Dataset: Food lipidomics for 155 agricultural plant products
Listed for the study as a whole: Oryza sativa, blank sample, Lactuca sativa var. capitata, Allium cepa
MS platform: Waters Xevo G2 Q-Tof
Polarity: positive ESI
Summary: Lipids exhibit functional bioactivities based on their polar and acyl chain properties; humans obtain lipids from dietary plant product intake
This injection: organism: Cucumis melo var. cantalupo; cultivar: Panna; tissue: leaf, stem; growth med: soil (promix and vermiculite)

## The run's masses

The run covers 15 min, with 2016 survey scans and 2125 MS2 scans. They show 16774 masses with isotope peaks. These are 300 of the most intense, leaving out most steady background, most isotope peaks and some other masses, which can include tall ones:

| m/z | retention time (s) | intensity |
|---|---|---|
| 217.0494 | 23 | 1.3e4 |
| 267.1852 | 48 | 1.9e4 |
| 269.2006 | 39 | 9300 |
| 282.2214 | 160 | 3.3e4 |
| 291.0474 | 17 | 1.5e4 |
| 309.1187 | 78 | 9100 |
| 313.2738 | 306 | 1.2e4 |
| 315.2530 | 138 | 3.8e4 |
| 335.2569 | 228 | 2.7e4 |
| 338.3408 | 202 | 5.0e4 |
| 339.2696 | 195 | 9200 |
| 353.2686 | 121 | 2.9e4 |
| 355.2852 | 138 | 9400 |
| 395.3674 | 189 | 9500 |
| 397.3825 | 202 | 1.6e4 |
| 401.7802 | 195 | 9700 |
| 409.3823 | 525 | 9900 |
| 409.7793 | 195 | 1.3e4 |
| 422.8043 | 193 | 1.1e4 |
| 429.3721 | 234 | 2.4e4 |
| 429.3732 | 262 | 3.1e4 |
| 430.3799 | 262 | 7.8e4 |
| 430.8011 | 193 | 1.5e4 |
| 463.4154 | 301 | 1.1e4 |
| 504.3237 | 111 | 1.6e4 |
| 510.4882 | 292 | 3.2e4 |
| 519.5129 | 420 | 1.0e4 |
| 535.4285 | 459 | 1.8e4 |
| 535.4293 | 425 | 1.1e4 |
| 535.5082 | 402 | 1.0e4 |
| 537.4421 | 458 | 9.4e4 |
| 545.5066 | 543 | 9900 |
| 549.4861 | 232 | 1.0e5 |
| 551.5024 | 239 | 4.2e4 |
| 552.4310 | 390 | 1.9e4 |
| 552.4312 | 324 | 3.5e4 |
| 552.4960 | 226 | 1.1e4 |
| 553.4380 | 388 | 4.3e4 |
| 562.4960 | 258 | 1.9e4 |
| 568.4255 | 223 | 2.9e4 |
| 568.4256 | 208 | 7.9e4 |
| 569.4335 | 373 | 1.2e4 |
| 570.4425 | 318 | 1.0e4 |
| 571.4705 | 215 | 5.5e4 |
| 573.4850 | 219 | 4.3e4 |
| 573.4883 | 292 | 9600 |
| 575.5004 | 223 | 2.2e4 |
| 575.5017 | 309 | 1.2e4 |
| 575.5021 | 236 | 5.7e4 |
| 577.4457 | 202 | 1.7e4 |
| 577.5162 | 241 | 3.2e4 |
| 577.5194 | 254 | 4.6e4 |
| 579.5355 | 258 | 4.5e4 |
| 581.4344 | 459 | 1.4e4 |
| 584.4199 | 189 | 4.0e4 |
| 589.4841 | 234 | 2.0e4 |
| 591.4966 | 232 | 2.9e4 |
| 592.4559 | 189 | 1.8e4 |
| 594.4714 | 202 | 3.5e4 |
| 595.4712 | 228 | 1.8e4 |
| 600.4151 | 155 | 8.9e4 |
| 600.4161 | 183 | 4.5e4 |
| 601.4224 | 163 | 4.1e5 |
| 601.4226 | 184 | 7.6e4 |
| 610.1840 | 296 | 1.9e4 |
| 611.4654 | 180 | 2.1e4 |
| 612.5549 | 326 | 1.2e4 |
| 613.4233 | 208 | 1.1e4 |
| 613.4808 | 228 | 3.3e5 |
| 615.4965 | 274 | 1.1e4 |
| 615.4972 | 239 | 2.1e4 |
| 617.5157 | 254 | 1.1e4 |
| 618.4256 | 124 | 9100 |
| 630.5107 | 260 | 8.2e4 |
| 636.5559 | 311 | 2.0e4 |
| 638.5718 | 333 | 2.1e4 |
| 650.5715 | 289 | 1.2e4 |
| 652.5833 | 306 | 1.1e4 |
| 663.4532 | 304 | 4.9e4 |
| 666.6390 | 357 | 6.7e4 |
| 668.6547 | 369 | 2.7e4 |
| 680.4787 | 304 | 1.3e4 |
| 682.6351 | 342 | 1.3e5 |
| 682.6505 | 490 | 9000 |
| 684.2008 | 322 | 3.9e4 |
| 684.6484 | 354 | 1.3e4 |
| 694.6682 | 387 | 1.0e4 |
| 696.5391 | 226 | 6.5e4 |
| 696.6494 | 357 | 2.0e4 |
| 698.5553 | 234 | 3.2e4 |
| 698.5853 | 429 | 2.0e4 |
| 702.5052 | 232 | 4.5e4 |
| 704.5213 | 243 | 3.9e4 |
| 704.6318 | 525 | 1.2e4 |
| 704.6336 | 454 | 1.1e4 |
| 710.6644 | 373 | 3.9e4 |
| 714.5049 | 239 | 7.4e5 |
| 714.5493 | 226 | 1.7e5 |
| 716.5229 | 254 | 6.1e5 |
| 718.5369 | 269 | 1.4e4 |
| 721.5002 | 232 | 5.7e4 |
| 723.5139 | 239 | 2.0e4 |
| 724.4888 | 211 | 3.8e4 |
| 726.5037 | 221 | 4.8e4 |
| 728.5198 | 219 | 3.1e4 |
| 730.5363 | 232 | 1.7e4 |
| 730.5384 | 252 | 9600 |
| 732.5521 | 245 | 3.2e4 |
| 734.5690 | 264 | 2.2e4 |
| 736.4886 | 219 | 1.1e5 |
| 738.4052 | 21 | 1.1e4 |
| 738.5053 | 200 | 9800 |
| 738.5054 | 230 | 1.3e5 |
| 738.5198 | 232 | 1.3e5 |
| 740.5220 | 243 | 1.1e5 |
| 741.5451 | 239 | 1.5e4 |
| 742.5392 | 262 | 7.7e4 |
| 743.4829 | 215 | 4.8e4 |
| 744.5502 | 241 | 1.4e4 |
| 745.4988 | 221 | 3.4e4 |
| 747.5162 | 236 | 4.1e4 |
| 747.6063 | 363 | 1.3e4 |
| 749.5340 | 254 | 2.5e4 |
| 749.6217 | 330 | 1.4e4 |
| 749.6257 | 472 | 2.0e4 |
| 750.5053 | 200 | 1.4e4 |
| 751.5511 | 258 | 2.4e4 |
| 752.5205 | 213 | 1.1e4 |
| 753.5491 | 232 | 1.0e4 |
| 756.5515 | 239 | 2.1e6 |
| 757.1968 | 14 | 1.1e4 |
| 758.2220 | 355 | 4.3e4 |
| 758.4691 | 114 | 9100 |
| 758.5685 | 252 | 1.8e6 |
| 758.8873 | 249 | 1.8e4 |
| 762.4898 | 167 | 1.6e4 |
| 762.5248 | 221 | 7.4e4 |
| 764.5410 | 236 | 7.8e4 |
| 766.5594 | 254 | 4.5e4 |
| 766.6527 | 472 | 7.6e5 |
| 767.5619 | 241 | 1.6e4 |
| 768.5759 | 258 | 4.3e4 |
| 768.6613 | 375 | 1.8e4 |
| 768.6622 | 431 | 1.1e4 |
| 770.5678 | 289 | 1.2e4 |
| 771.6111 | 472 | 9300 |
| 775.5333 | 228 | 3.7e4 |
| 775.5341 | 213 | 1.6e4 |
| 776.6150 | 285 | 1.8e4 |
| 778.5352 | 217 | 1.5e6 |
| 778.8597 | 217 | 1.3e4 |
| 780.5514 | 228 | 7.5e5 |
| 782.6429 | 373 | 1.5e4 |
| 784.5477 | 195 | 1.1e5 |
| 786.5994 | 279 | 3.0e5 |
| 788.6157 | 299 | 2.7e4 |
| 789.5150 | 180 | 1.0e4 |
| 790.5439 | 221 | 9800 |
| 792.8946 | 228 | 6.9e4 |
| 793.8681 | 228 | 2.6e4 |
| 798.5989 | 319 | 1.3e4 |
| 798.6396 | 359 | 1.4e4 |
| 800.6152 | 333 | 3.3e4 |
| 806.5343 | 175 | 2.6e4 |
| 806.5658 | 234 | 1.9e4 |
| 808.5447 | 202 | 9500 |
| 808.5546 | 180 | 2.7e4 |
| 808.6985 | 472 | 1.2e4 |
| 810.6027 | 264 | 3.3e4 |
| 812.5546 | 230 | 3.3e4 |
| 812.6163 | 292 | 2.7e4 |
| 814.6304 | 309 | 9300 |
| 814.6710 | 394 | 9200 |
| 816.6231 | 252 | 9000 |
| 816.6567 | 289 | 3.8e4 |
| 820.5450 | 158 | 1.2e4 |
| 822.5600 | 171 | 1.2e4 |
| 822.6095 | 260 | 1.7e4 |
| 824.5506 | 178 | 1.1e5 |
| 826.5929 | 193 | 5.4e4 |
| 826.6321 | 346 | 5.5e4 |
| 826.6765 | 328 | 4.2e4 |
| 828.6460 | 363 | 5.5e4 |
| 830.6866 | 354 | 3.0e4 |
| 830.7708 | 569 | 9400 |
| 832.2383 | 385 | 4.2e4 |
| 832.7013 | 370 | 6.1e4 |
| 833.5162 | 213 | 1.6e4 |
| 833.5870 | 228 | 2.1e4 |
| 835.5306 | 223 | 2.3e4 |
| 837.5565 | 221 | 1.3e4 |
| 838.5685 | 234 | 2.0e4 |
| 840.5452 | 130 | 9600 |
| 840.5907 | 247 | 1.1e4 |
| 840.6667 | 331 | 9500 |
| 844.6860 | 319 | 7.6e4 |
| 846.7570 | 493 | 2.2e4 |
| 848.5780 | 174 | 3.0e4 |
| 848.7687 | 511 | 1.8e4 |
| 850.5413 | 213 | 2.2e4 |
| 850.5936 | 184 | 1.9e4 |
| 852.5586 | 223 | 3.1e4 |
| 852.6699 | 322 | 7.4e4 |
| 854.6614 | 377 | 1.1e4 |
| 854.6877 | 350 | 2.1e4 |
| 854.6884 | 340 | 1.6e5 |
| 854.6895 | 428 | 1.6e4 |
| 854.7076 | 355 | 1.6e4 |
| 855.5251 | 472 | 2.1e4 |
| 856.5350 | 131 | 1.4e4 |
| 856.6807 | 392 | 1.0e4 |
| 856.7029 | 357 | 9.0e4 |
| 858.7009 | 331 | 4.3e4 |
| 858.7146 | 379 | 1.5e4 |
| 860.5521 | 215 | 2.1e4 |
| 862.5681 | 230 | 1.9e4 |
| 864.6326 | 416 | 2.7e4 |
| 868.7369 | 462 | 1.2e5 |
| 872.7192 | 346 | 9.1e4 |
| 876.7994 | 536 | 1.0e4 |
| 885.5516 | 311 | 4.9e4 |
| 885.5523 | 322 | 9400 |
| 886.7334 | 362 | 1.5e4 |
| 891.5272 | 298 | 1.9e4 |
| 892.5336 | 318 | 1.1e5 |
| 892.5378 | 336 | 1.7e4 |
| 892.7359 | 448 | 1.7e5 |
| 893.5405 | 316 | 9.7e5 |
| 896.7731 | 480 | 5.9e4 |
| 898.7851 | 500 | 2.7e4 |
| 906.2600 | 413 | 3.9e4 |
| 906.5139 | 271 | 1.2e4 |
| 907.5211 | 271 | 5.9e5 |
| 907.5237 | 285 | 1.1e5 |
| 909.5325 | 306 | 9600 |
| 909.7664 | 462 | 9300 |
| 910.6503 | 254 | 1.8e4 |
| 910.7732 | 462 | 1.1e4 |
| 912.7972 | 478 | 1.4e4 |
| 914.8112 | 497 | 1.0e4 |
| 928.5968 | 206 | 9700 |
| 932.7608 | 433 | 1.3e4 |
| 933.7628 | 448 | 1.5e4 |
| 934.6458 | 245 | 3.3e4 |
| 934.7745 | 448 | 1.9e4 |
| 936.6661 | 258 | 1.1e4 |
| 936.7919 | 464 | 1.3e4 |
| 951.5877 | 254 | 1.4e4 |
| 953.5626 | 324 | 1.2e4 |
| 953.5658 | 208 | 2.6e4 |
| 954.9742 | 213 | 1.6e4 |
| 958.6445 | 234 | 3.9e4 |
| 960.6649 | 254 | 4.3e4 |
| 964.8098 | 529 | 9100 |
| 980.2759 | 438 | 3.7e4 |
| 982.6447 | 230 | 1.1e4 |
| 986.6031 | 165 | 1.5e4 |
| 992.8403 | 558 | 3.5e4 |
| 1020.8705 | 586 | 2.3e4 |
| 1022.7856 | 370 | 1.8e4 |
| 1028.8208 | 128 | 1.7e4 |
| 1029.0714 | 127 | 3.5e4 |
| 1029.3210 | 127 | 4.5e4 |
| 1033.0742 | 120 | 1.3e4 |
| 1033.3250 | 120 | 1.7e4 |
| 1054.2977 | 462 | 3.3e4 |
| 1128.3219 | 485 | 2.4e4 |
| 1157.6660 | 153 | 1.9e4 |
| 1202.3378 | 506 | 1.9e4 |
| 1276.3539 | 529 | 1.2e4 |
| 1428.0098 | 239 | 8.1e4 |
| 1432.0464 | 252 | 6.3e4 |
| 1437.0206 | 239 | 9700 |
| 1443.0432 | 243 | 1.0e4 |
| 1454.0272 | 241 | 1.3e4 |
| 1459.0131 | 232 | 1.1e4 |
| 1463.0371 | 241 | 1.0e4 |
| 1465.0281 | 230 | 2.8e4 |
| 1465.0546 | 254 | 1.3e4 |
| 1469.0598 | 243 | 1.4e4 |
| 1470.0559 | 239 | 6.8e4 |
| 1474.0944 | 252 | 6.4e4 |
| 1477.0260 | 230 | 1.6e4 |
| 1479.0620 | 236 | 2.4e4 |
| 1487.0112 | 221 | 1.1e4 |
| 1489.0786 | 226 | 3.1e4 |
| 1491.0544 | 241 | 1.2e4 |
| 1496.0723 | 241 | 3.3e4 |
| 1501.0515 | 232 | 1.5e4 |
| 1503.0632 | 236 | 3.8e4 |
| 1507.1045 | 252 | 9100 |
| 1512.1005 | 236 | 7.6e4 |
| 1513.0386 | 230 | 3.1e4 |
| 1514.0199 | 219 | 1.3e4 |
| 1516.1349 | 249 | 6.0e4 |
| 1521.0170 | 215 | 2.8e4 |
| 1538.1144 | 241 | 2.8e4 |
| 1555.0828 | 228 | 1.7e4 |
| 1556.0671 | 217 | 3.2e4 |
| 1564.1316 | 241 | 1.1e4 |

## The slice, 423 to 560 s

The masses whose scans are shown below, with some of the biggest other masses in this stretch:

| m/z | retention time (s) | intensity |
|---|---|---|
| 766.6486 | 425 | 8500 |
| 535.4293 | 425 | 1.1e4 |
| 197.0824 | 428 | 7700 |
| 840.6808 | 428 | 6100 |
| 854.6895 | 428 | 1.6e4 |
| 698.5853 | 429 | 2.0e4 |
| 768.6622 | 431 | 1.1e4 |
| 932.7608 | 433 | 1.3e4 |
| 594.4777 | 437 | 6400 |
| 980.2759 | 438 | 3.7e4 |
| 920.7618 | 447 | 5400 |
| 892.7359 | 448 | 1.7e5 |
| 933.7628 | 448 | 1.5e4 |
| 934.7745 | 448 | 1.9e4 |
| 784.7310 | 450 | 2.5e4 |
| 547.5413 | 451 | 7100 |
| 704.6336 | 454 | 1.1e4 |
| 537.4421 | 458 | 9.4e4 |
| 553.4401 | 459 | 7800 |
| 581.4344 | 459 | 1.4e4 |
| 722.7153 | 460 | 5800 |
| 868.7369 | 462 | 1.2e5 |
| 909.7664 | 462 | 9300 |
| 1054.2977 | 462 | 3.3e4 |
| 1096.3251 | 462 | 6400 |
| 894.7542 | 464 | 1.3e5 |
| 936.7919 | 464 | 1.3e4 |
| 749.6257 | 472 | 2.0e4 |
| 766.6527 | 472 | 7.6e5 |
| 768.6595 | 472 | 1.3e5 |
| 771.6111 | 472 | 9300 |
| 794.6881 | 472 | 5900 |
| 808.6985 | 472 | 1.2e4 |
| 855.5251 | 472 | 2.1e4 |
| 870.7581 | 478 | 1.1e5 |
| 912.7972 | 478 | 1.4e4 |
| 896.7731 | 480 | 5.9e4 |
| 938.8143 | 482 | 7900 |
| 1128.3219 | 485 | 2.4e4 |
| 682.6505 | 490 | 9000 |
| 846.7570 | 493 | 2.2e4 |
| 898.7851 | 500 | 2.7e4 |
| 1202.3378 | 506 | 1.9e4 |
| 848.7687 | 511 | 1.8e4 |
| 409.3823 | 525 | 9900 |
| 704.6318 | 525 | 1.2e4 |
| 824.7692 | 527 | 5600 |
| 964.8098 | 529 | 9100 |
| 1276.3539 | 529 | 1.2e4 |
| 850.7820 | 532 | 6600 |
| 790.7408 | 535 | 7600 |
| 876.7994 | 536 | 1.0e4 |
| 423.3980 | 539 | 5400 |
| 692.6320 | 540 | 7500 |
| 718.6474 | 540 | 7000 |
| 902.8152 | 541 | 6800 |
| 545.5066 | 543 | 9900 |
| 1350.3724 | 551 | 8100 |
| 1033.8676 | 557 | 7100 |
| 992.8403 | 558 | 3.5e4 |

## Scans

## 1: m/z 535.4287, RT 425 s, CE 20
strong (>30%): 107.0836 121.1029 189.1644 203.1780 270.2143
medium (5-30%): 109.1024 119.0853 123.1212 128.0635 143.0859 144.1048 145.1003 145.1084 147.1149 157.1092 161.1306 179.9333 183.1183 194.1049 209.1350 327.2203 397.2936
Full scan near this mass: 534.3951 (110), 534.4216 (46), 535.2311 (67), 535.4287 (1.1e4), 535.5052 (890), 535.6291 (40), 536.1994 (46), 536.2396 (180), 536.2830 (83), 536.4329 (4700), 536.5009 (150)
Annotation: Best ion formula, uncertain: C40H55+. This scan alone may not settle the call. Some main peaks are unassigned, so the spectrum may be mixed.

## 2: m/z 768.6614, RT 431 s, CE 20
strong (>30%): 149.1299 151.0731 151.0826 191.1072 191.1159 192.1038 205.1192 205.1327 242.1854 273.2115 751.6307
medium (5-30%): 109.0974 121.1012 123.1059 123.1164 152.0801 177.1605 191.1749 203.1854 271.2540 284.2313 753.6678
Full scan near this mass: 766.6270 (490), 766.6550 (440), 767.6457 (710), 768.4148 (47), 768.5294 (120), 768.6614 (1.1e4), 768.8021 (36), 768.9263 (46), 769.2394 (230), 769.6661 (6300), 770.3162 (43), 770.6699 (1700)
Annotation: Best ion formula, uncertain: C53H86NO2+. This scan alone may not settle the call. Some main peaks are unassigned, so the spectrum may be mixed.

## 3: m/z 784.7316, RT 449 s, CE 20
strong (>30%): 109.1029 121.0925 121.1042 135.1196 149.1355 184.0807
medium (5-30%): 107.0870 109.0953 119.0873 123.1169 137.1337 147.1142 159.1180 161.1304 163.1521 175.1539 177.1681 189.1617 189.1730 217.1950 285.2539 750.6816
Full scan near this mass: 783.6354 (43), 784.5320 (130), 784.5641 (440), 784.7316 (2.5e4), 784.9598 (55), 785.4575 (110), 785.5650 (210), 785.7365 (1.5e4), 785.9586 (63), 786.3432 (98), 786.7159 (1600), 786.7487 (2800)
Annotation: By mass alone: 137.1337 C10H17+, 109.1029 C8H13+, 107.0870 C8H11+. No confident formula. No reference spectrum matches.

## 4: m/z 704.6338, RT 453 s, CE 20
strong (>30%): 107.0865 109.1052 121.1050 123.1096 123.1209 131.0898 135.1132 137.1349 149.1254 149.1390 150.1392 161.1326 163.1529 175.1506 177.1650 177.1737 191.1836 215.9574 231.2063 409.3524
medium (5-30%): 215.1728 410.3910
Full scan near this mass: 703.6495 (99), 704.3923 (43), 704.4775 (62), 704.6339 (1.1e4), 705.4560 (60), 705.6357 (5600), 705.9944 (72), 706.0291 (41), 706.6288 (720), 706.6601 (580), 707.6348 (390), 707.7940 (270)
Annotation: Best ion formula, uncertain: C48H82NO2+. Some main peaks are unassigned, so the spectrum may be mixed.

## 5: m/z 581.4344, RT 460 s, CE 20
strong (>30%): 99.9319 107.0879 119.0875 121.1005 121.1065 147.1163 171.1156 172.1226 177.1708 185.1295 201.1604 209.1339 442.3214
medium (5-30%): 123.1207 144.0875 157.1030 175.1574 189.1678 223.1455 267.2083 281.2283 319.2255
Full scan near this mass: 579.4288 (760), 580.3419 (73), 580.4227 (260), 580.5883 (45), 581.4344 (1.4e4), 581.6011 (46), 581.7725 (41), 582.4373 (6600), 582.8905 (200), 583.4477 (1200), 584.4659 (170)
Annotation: Best ion formula, uncertain: C41H57O2+. This scan alone may not settle the call. Some main peaks are unassigned, so the spectrum may be mixed.

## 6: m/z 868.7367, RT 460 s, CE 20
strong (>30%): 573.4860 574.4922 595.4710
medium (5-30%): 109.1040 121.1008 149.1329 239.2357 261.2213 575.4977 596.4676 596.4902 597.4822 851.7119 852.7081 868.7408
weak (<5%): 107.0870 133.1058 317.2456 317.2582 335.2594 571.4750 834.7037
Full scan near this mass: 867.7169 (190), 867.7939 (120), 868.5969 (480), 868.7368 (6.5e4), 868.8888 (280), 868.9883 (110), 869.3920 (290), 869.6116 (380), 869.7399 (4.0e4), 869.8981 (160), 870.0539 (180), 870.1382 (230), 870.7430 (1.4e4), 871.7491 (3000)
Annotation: Level 3: TG 52:6 | C55H94O6 | [M+NH4]+. Only the total of carbons and double bonds is known.
Peak assignments:
  107.0870 C8H11+
  121.1008 C9H13+
  149.1329 C11H17+
  239.2357 C16H31O+
  261.2213 C18H29O+
  317.2456 C21H33O2+
  571.4750 C37H63O4+
  573.4860 C37H65O4+
  595.4710 C39H63O4+
  596.4676 C38H62NO4+
  596.4902 C35H66NO6+
  597.4822 C39H65O4+
  851.7119 C55H95O6+ loss of NH3
  852.7081 C54H94NO6+ loss of CH4
  868.7408 C55H98NO6+ (precursor)

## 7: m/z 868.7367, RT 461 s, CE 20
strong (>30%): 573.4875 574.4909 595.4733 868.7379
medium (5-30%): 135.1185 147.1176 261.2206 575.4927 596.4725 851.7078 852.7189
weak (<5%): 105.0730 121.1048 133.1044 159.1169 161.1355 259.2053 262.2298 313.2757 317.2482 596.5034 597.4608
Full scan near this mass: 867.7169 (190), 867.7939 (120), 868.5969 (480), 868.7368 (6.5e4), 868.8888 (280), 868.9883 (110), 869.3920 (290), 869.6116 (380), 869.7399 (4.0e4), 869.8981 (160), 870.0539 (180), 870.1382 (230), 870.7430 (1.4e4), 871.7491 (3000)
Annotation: triacylglycerol; TG 52:6; C55H94O6; [M+NH4]+.
Peak assignments:
  135.1185 C10H15+
  147.1176 C11H15+
  261.2206 C18H29O+
  313.2757 C19H37O3+
  317.2482 C21H33O2+
  573.4875 C37H65O4+
  595.4733 C39H63O4+
  596.4725 C38H62NO4+
  851.7078 C55H95O6+ loss of NH3
  868.7379 C55H98NO6+ (precursor)

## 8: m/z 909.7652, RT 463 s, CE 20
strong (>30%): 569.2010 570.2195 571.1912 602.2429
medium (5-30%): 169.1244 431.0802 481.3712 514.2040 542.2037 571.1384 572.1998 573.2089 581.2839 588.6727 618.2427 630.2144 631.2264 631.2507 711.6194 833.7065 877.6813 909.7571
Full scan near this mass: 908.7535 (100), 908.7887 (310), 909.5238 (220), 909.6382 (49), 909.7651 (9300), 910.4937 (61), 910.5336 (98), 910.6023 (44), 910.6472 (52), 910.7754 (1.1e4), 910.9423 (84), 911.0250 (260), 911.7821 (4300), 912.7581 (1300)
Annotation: Composition C57H101N2O6+; not identified further. This ion alone may not settle the call. Some main peaks are unassigned, so the spectrum may be mixed.

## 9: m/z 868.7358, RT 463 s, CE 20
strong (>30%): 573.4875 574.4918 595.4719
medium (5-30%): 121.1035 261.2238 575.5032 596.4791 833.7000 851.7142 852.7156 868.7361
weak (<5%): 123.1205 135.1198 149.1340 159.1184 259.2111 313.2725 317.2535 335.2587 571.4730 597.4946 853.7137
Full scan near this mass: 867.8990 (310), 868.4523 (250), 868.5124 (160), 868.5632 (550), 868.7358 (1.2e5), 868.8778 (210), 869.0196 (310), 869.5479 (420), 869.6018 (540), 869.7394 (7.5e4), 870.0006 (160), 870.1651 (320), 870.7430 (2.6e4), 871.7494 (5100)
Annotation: Lipid: TG 52:6 (C55H94O6, [M+NH4]+).
Peak assignments:
  159.1184 C12H15+
  261.2238 C18H29O+
  313.2725 C19H37O3+
  335.2587 C21H35O3+
  573.4875 C37H65O4+
  575.5032 C37H67O4+
  595.4719 C39H63O4+
  833.7000 C55H93O5+ loss of H2O + NH3
  851.7142 C55H95O6+ loss of NH3
  852.7156 C54H94NO6+ loss of CH4
  868.7361 C55H98NO6+ (precursor)

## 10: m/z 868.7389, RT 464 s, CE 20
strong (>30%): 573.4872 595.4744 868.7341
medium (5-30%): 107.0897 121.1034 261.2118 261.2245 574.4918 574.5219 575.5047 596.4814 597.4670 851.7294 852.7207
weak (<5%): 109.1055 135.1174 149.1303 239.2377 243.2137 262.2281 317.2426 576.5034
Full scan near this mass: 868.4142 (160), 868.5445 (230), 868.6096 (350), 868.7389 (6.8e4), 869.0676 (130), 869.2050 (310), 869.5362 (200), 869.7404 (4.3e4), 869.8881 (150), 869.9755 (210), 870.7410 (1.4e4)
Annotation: triacylglycerol; TG 52:6; C55H94O6; [M+NH4]+. Sum composition; the individual chains are not resolved.
Peak assignments:
  135.1174 C10H15+
  573.4872 C37H65O4+
  574.5219 C37H68NO3+
  575.5047 C37H67O4+
  595.4744 C39H63O4+
  868.7341 C55H98NO6+ (precursor)

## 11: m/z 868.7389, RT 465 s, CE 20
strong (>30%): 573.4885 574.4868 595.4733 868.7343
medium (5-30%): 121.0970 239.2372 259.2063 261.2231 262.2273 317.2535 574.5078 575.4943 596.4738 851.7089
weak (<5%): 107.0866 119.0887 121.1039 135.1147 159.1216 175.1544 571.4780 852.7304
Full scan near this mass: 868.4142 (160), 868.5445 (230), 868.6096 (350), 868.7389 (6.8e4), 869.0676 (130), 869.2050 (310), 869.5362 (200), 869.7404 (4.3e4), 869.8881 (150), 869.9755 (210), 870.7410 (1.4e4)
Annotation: Composition C55H98NO6+; not identified further. Estimated probability 1.00. Likely class: Glycerolipids.
Peak assignments:
  239.2372 C16H31O+
  259.2063 C18H27O+
  261.2231 C18H29O+
  571.4780 C37H63O4+
  573.4885 C37H65O4+
  574.4868 C36H64NO4+
  574.5078 C33H68NO6+
  595.4733 C39H63O4+
  851.7089 C55H95O6+ loss of NH3
  868.7343 C55H98NO6+ (precursor)

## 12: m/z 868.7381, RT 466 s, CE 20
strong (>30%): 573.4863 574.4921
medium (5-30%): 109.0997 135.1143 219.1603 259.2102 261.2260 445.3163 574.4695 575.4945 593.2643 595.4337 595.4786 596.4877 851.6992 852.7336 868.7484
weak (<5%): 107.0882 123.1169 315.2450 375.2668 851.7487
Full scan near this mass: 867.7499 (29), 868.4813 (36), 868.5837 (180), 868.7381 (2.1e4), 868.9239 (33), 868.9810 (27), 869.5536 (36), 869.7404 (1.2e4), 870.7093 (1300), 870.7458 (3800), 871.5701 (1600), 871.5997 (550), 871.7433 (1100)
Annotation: [M+NH4]+ of TG 52:6, C55H94O6 (rule-based lipid annotation). Sum composition; the individual chains are not resolved.
Peak assignments:
  109.0997 C8H13+
  123.1169 C9H15+
  219.1603 C11H23O4+
  375.2668 C27H35O+
  573.4863 C37H65O4+
  596.4877 C35H66NO6+
  868.7484 C55H98NO6+ (precursor)

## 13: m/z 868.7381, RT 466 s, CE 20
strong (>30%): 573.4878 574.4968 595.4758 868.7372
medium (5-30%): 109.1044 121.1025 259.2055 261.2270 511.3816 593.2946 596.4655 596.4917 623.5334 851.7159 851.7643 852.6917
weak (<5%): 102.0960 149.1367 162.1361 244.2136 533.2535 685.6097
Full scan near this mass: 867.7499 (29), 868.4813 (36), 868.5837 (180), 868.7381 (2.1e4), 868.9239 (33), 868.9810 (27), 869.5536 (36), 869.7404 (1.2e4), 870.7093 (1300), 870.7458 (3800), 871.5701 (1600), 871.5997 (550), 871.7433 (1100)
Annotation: triacylglycerol; TG 52:6; C55H94O6; [M+NH4]+.
Peak assignments:
  121.1025 C9H13+
  259.2055 C18H27O+
  511.3816 C33H51O4+
  573.4878 C37H65O4+
  595.4758 C39H63O4+
  596.4655 C38H62NO4+
  596.4917 C35H66NO6+
  623.5334 C42H71O3+
  685.6097 C45H81O4+ loss of C10H17NO2
  851.7159 C55H95O6+ loss of NH3
  868.7372 C55H98NO6+ (precursor)

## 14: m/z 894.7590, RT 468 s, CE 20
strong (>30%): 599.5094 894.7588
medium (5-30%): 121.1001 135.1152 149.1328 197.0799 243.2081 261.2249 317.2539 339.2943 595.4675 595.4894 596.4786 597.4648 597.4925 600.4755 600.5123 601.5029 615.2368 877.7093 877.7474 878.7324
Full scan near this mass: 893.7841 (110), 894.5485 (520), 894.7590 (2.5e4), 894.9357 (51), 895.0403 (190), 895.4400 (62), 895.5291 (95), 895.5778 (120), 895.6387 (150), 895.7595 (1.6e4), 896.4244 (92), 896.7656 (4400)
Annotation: Likely formula C57H96O6 ([M+NH4]+, ion C57H100NO6+). Estimated probability 0.90.
Peak assignments:
  121.1001 C9H13+
  135.1152 C10H15+
  149.1328 C11H17+
  197.0799 C10H13O4+
  243.2081 C18H27+
  595.4675 C39H63O4+
  595.4894 C36H67O6+
  597.4925 C39H65O4+
  599.5094 C39H67O4+
  894.7588 C57H100NO6+ (precursor)

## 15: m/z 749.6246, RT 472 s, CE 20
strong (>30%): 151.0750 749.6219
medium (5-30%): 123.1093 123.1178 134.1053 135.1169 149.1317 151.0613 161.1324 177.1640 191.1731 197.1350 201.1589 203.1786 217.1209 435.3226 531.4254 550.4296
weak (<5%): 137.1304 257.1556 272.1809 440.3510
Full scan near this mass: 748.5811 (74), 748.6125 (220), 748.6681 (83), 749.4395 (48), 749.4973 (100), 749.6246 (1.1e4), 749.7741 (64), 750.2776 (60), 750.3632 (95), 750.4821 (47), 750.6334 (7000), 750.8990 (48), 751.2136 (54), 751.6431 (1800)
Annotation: Best ion formula, uncertain: C53H81O2+. This scan alone may not settle the call. Estimated probability 0.77.
Possible structures for C53H80O2 [M+H]+ (probability):
  Plastoquinone, CC(C)=CCCC(C)=CCCC(C)=CCCC(C)=CCCC(C)=CCCC(C)=CCCC(C)=CCCC(C)=CCCC(C)=CCC1=CC(=O)C(C)=C(C)C1=O (0.10)
  CC(C)=CCCC(C)=CCCC(C)=CCCC(C)=CCCC(C)=CCCC=C(C)CCC(C)=CCCC(C)=CCCC(C)=CCC1=CC(=O)C(C)=C(C)C1=O (0.03)
  Plastochromenol-8, CC(C)=CCCC(C)=CCCC(C)=CCCC(C)=CCCC(C)=CCCC(C)=CCCC(C)=CCCC(C)=CCCC1(C)C=Cc2cc(O)c(C)c(C)c2O1 (0.03)
  something else (0.84)
Peak assignments:
  123.1178 C9H15+
  135.1169 C10H15+
  149.1317 C11H17+
  151.0750 C9H11O2+
  161.1324 C12H17+
  177.1640 C13H21+
  203.1786 C15H23+
  217.1209 C14H17O2+
  257.1556 C17H21O2+
  435.3226 C30H43O2+
  531.4254 C37H55O2+
  749.6219 C53H81O2+ (precursor)

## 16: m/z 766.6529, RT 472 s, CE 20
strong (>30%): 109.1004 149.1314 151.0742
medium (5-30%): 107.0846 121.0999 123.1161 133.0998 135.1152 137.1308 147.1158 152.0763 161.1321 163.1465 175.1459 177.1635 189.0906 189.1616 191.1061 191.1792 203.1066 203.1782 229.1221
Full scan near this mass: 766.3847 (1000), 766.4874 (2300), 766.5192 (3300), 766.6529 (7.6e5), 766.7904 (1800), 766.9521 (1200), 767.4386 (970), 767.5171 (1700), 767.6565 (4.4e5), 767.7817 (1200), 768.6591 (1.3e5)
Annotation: Comes out with scan 15, and the two masses fit one molecule, C53H80O2, as [M+H]+ there and [M+NH4]+ here. That would make the ion C53H84NO2+.
Possible structures for C53H80O2 [M+NH4]+ (probability):
  Plastoquinone, CC(C)=CCCC(C)=CCCC(C)=CCCC(C)=CCCC(C)=CCCC(C)=CCCC(C)=CCCC(C)=CCCC(C)=CCC1=CC(=O)C(C)=C(C)C1=O (0.46)
  CC(C)=CCCC(C)=CCCC(C)=CCCC(C)=CCCC(C)=CCCC=C(C)CCC(C)=CCCC(C)=CCCC(C)=CCC1=CC(=O)C(C)=C(C)C1=O (0.04)
  something else (0.50)
Peak assignments:
  107.0846 C8H11+
  109.1004 C8H13+
  121.0999 C9H13+
  123.1161 C9H15+
  133.0998 C10H13+
  135.1152 C10H15+
  137.1308 C10H17+
  147.1158 C11H15+
  149.1314 C11H17+
  151.0742 C9H11O2+
  161.1321 C12H17+
  163.1465 C12H19+
  177.1635 C13H21+
  189.0906 C12H13O2+
  191.1061 C12H15O2+
  191.1792 C14H23+
  203.1066 C13H15O2+
  203.1782 C15H23+
  229.1221 C15H17O2+

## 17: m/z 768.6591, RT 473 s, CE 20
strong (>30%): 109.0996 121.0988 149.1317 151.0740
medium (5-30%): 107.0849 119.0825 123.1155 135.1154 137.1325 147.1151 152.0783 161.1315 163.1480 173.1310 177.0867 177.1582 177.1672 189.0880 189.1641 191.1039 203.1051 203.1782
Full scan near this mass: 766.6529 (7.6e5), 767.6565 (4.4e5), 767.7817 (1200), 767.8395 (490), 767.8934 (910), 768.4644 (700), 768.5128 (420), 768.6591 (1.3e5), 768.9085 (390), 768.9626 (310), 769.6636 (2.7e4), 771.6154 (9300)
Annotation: Likely formula C53H82O2 ([M+NH4]+, ion C53H86NO2+). This scan alone may not settle the call. Estimated probability 0.86.
Possible structures for C53H82O2 [M+NH4]+ (probability):
  plastochromanol 8, CC(C)=CCCC(C)=CCCC(C)=CCCC(C)=CCCC(C)=CCCC(C)=CCCC(C)=CCCC(C)=CCCC1(C)CCc2cc(O)c(C)c(C)c2O1 (0.23)
  plastoquinol-9, CC(C)=CCCC(C)=CCCC(C)=CCCC(C)=CCCC(C)=CCCC(C)=CCCC(C)=CCCC(C)=CCCC(C)=CCc1cc(O)c(C)c(C)c1O (0.10)
  something else (0.67)
Peak assignments:
  107.0849 C8H11+
  109.0996 C8H13+
  123.1155 C9H15+
  135.1154 C10H15+
  137.1325 C10H17+
  147.1151 C11H15+
  149.1317 C11H17+
  151.0740 C9H11O2+
  161.1315 C12H17+
  163.1480 C12H19+
  173.1310 C13H17+
  189.1641 C14H21+
  203.1051 C13H15O2+
  203.1782 C15H23+

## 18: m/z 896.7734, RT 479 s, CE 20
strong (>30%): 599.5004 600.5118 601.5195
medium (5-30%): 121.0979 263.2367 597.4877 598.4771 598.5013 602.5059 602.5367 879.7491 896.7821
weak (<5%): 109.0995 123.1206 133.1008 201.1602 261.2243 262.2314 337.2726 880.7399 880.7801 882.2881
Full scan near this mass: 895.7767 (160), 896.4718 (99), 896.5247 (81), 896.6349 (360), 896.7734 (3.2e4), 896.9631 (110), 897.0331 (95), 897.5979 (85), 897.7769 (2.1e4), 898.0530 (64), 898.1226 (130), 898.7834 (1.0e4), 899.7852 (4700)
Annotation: triacylglycerol; TG 54:6; C57H98O6; [M+NH4]+. Only the total of carbons and double bonds is known.
Peak assignments:
  109.0995 C8H13+
  133.1008 C10H13+
  261.2243 C18H29O+
  263.2367 C18H31O+
  597.4877 C39H65O4+
  598.4771 C38H64NO4+
  598.5013 C35H68NO6+
  599.5004 C39H67O4+
  601.5195 C39H69O4+
  602.5367 C35H72NO6+
  879.7491 C57H99O6+ loss of NH3
  880.7399 C56H98NO6+ loss of CH4

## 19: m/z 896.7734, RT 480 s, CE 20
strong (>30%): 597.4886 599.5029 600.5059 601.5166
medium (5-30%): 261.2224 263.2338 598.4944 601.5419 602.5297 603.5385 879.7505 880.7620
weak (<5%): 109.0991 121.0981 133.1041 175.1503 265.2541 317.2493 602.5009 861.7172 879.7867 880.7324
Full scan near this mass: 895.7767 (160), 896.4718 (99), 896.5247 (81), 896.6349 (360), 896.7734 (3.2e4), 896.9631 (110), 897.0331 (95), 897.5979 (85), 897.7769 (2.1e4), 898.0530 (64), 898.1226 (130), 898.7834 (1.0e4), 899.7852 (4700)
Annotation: [M+NH4]+ of TG 54:6, C57H98O6 (rule-based lipid annotation). Sum composition; the individual chains are not resolved.
Peak assignments:
  261.2224 C18H29O+
  597.4886 C39H65O4+
  599.5029 C39H67O4+
  601.5166 C39H69O4+
  601.5419 C36H73O6+
  602.5297 C35H72NO6+
  603.5385 C39H71O4+
  879.7505 C57H99O6+ loss of NH3
  880.7324 C56H98NO6+ loss of CH4

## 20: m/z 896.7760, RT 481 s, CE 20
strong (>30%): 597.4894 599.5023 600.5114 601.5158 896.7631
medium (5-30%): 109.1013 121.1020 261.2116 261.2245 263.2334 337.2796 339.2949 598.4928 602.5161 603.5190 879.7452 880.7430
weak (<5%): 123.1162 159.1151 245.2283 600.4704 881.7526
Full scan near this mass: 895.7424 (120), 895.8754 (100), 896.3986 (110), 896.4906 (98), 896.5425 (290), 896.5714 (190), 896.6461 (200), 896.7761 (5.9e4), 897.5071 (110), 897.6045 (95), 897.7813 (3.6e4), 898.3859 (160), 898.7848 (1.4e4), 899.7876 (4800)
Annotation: Composition C57H102NO6+; not identified further. Estimated probability 1.00.
Peak assignments:
  109.1013 C8H13+
  121.1020 C9H13+
  123.1162 C9H15+
  245.2283 C18H29+
  597.4894 C39H65O4+
  599.5023 C39H67O4+
  601.5158 C39H69O4+
  602.5161 C38H68NO4+
  879.7452 C57H99O6+ loss of NH3
  880.7430 C56H98NO6+ loss of CH4
  896.7631 C57H102NO6+ (precursor)

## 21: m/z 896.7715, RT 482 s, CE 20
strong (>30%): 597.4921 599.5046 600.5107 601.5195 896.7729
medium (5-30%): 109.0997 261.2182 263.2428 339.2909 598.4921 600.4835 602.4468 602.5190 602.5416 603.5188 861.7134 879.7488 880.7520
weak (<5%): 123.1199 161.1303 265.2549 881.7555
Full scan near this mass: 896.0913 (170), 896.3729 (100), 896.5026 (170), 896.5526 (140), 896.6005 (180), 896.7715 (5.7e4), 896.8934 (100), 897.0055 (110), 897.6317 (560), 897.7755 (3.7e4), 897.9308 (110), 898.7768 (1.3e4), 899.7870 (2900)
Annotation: Composition C57H102NO6+; not identified further. Estimated probability 1.00. Likely class: Glycerolipids.
Peak assignments:
  109.0997 C8H13+
  265.2549 C18H33O+
  339.2909 C21H39O3+
  597.4921 C39H65O4+
  599.5046 C39H67O4+
  601.5195 C39H69O4+
  602.4468 C36H60NO6+
  602.5190 C38H68NO4+
  879.7488 C57H99O6+ loss of NH3
  896.7729 C57H102NO6+ (precursor)

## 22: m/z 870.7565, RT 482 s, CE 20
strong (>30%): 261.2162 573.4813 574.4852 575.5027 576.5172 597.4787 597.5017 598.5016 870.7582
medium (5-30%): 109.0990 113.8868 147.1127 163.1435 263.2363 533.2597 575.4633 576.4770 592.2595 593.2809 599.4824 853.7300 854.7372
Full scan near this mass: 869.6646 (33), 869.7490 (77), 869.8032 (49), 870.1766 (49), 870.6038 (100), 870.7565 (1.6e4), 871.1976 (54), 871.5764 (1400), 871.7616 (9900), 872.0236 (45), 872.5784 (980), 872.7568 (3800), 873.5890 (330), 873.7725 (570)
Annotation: Composition C55H100NO6+; not identified further. Estimated probability 0.99.
Peak assignments:
  263.2363 C18H31O+
  573.4813 C37H65O4+
  575.4633 C36H63O5+
  575.5027 C37H67O4+
  576.5172 C33H70NO6+
  598.5016 C35H68NO6+
  853.7300 C55H97O6+ loss of NH3
  870.7582 C55H100NO6+ (precursor)

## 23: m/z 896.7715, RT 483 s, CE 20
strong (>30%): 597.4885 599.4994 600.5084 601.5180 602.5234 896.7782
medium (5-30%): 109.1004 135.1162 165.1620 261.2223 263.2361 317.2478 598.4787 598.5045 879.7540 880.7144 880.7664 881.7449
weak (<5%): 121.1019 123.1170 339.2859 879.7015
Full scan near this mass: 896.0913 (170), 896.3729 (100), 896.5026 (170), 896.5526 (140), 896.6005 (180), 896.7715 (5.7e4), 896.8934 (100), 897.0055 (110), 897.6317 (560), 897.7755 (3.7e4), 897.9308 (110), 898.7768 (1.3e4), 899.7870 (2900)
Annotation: Composition C57H102NO6+; not identified further. Estimated probability 1.00.
Peak assignments:
  109.1004 C8H13+
  121.1019 C9H13+
  123.1170 C9H15+
  135.1162 C10H15+
  165.1620 C12H21+
  261.2223 C18H29O+
  263.2361 C18H31O+
  317.2478 C21H33O2+
  339.2859 C21H39O3+
  597.4885 C39H65O4+
  598.4787 C38H64NO4+
  598.5045 C35H68NO6+
  599.4994 C39H67O4+
  601.5180 C39H69O4+
  896.7782 C57H102NO6+ (precursor)

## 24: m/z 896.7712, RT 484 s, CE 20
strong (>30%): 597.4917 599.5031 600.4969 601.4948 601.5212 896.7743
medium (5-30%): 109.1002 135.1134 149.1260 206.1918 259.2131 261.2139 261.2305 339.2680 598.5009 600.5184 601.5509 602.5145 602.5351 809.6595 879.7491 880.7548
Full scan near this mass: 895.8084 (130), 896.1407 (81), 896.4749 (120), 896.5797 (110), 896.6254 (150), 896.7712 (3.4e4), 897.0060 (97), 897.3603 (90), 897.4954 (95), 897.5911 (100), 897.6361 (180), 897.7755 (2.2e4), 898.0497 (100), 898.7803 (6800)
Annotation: Composition C57H102NO6+; not identified further. Estimated probability 1.00.
Peak assignments:
  109.1002 C8H13+
  206.1918 C14H24N+
  339.2680 C24H35O+
  597.4917 C39H65O4+
  598.5009 C35H68NO6+
  599.5031 C39H67O4+
  600.4969 C38H66NO4+
  600.5184 C35H70NO6+
  601.5212 C39H69O4+
  601.5509 C40H73O3+
  602.5145 C38H68NO4+
  602.5351 C35H72NO6+
  809.6595 C52H89O6+ loss of C5H13N
  879.7491 C57H99O6+ loss of NH3
  896.7743 C57H102NO6+ (precursor)

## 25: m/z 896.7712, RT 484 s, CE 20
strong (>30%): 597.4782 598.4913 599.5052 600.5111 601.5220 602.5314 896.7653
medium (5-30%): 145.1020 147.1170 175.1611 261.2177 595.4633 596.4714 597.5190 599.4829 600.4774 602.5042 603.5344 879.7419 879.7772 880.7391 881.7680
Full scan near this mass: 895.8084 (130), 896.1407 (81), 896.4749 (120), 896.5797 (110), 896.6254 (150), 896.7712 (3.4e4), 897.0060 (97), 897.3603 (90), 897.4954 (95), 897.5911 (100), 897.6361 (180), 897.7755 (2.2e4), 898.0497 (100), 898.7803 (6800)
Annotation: Composition C57H102NO6+; not identified further. Estimated probability 0.99.
Peak assignments:
  145.1020 C11H13+
  147.1170 C11H15+
  596.4714 C38H62NO4+
  597.5190 C40H69O3+
  599.5052 C39H67O4+
  601.5220 C39H69O4+
  602.5314 C35H72NO6+
  879.7419 C57H99O6+ loss of NH3
  880.7391 C56H98NO6+ loss of CH4
  896.7653 C57H102NO6+ (precursor)

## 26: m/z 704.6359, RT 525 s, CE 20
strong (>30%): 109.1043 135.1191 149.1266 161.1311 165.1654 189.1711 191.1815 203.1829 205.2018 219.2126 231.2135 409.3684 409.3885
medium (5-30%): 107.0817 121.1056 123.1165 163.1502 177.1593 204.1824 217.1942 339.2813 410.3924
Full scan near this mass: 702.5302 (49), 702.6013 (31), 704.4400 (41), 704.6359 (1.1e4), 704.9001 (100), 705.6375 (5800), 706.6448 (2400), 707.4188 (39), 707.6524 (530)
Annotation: Best ion formula, uncertain: C48H82NO2+. Some main peaks are unassigned, so the spectrum may be mixed.

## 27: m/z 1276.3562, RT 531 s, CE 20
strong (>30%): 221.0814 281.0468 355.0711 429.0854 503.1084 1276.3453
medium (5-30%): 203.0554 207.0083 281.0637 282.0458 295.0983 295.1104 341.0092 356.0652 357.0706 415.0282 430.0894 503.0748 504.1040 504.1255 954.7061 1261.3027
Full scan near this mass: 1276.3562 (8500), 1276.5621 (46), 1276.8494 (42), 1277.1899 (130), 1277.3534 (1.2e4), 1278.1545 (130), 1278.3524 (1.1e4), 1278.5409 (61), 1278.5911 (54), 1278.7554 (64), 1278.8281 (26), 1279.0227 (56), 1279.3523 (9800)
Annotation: Likely siloxane background ion. Estimated probability 0.95.

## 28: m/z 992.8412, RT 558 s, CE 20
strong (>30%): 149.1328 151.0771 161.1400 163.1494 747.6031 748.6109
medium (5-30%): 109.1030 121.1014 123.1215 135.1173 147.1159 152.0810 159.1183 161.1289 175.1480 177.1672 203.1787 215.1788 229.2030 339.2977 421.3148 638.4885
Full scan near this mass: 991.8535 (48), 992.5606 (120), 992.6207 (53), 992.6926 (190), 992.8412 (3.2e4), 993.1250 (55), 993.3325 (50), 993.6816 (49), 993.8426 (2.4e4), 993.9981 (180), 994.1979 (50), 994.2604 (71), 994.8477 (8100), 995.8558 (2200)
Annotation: By mass alone: 163.1494 C12H19+, 161.1400 C6H17N4O+, 149.1328 C11H17+, 135.1173 C10H15+. No confident formula. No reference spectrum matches.

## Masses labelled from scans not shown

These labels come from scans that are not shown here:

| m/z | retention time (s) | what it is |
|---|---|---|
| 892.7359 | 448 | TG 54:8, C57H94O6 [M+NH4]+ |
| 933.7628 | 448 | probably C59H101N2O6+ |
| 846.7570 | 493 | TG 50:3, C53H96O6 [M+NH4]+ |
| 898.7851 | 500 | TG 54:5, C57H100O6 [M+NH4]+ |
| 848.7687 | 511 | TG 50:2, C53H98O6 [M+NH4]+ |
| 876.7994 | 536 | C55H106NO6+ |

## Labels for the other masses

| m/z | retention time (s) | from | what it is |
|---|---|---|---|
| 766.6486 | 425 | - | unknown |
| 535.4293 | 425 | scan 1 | tentatively C40H55+ (the spectrum may be mixed) |
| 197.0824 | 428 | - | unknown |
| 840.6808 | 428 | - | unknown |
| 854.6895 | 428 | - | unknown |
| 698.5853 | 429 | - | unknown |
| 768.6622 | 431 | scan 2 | tentatively C53H86NO2+ (the spectrum may be mixed) |
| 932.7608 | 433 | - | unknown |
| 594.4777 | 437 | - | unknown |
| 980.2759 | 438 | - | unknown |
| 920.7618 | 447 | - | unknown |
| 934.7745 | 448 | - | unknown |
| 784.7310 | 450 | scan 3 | unknown |
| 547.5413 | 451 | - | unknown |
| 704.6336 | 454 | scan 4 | tentatively C48H82NO2+ (the spectrum may be mixed) |
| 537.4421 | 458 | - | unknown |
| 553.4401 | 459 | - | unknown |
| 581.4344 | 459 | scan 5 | tentatively C41H57O2+ (the spectrum may be mixed) |
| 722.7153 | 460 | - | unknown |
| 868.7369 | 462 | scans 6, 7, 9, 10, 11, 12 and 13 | TG 52:6, C55H94O6 [M+NH4]+ |
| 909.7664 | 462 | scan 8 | probably C57H101N2O6+ (the spectrum may be mixed) |
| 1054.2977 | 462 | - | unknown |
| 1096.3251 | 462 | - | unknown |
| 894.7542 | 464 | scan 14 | probably C57H96O6 [M+NH4]+ |
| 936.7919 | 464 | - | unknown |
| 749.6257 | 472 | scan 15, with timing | probably [M+H]+ of the molecule that gives 766.6527 (C53H80O2) |
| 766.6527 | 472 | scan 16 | probably C53H80O2 [M+NH4]+ |
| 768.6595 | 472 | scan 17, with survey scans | probably an isotope peak of 766.6527, and not the ion that its scan alone suggests |
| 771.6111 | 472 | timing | probably [M+Na]+ of the molecule that gives 766.6527 (C53H80O2) |
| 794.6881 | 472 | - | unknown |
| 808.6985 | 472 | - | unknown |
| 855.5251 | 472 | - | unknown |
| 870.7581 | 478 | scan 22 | C55H100NO6+ |
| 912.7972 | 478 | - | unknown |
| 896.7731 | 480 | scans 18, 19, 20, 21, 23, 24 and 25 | TG 54:6, C57H98O6 [M+NH4]+ |
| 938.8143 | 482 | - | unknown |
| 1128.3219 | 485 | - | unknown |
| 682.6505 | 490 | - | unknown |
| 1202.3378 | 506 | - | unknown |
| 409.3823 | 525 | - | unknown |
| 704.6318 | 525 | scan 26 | tentatively C48H82NO2+ (the spectrum may be mixed) |
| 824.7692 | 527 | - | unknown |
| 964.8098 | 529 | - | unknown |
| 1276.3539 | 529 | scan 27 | probably a siloxane background ion |
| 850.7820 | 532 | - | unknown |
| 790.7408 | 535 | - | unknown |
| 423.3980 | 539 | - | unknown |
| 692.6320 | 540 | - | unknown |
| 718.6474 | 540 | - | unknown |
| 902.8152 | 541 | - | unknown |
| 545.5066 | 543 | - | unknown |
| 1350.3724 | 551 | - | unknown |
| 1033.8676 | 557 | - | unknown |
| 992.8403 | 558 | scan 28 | unknown |

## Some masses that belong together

- At 472 s, 3 masses probably come from one molecule, C53H80O2: 766.6527 [M+NH4]+, 749.6257 [M+H]+ and 771.6111 [M+Na]+.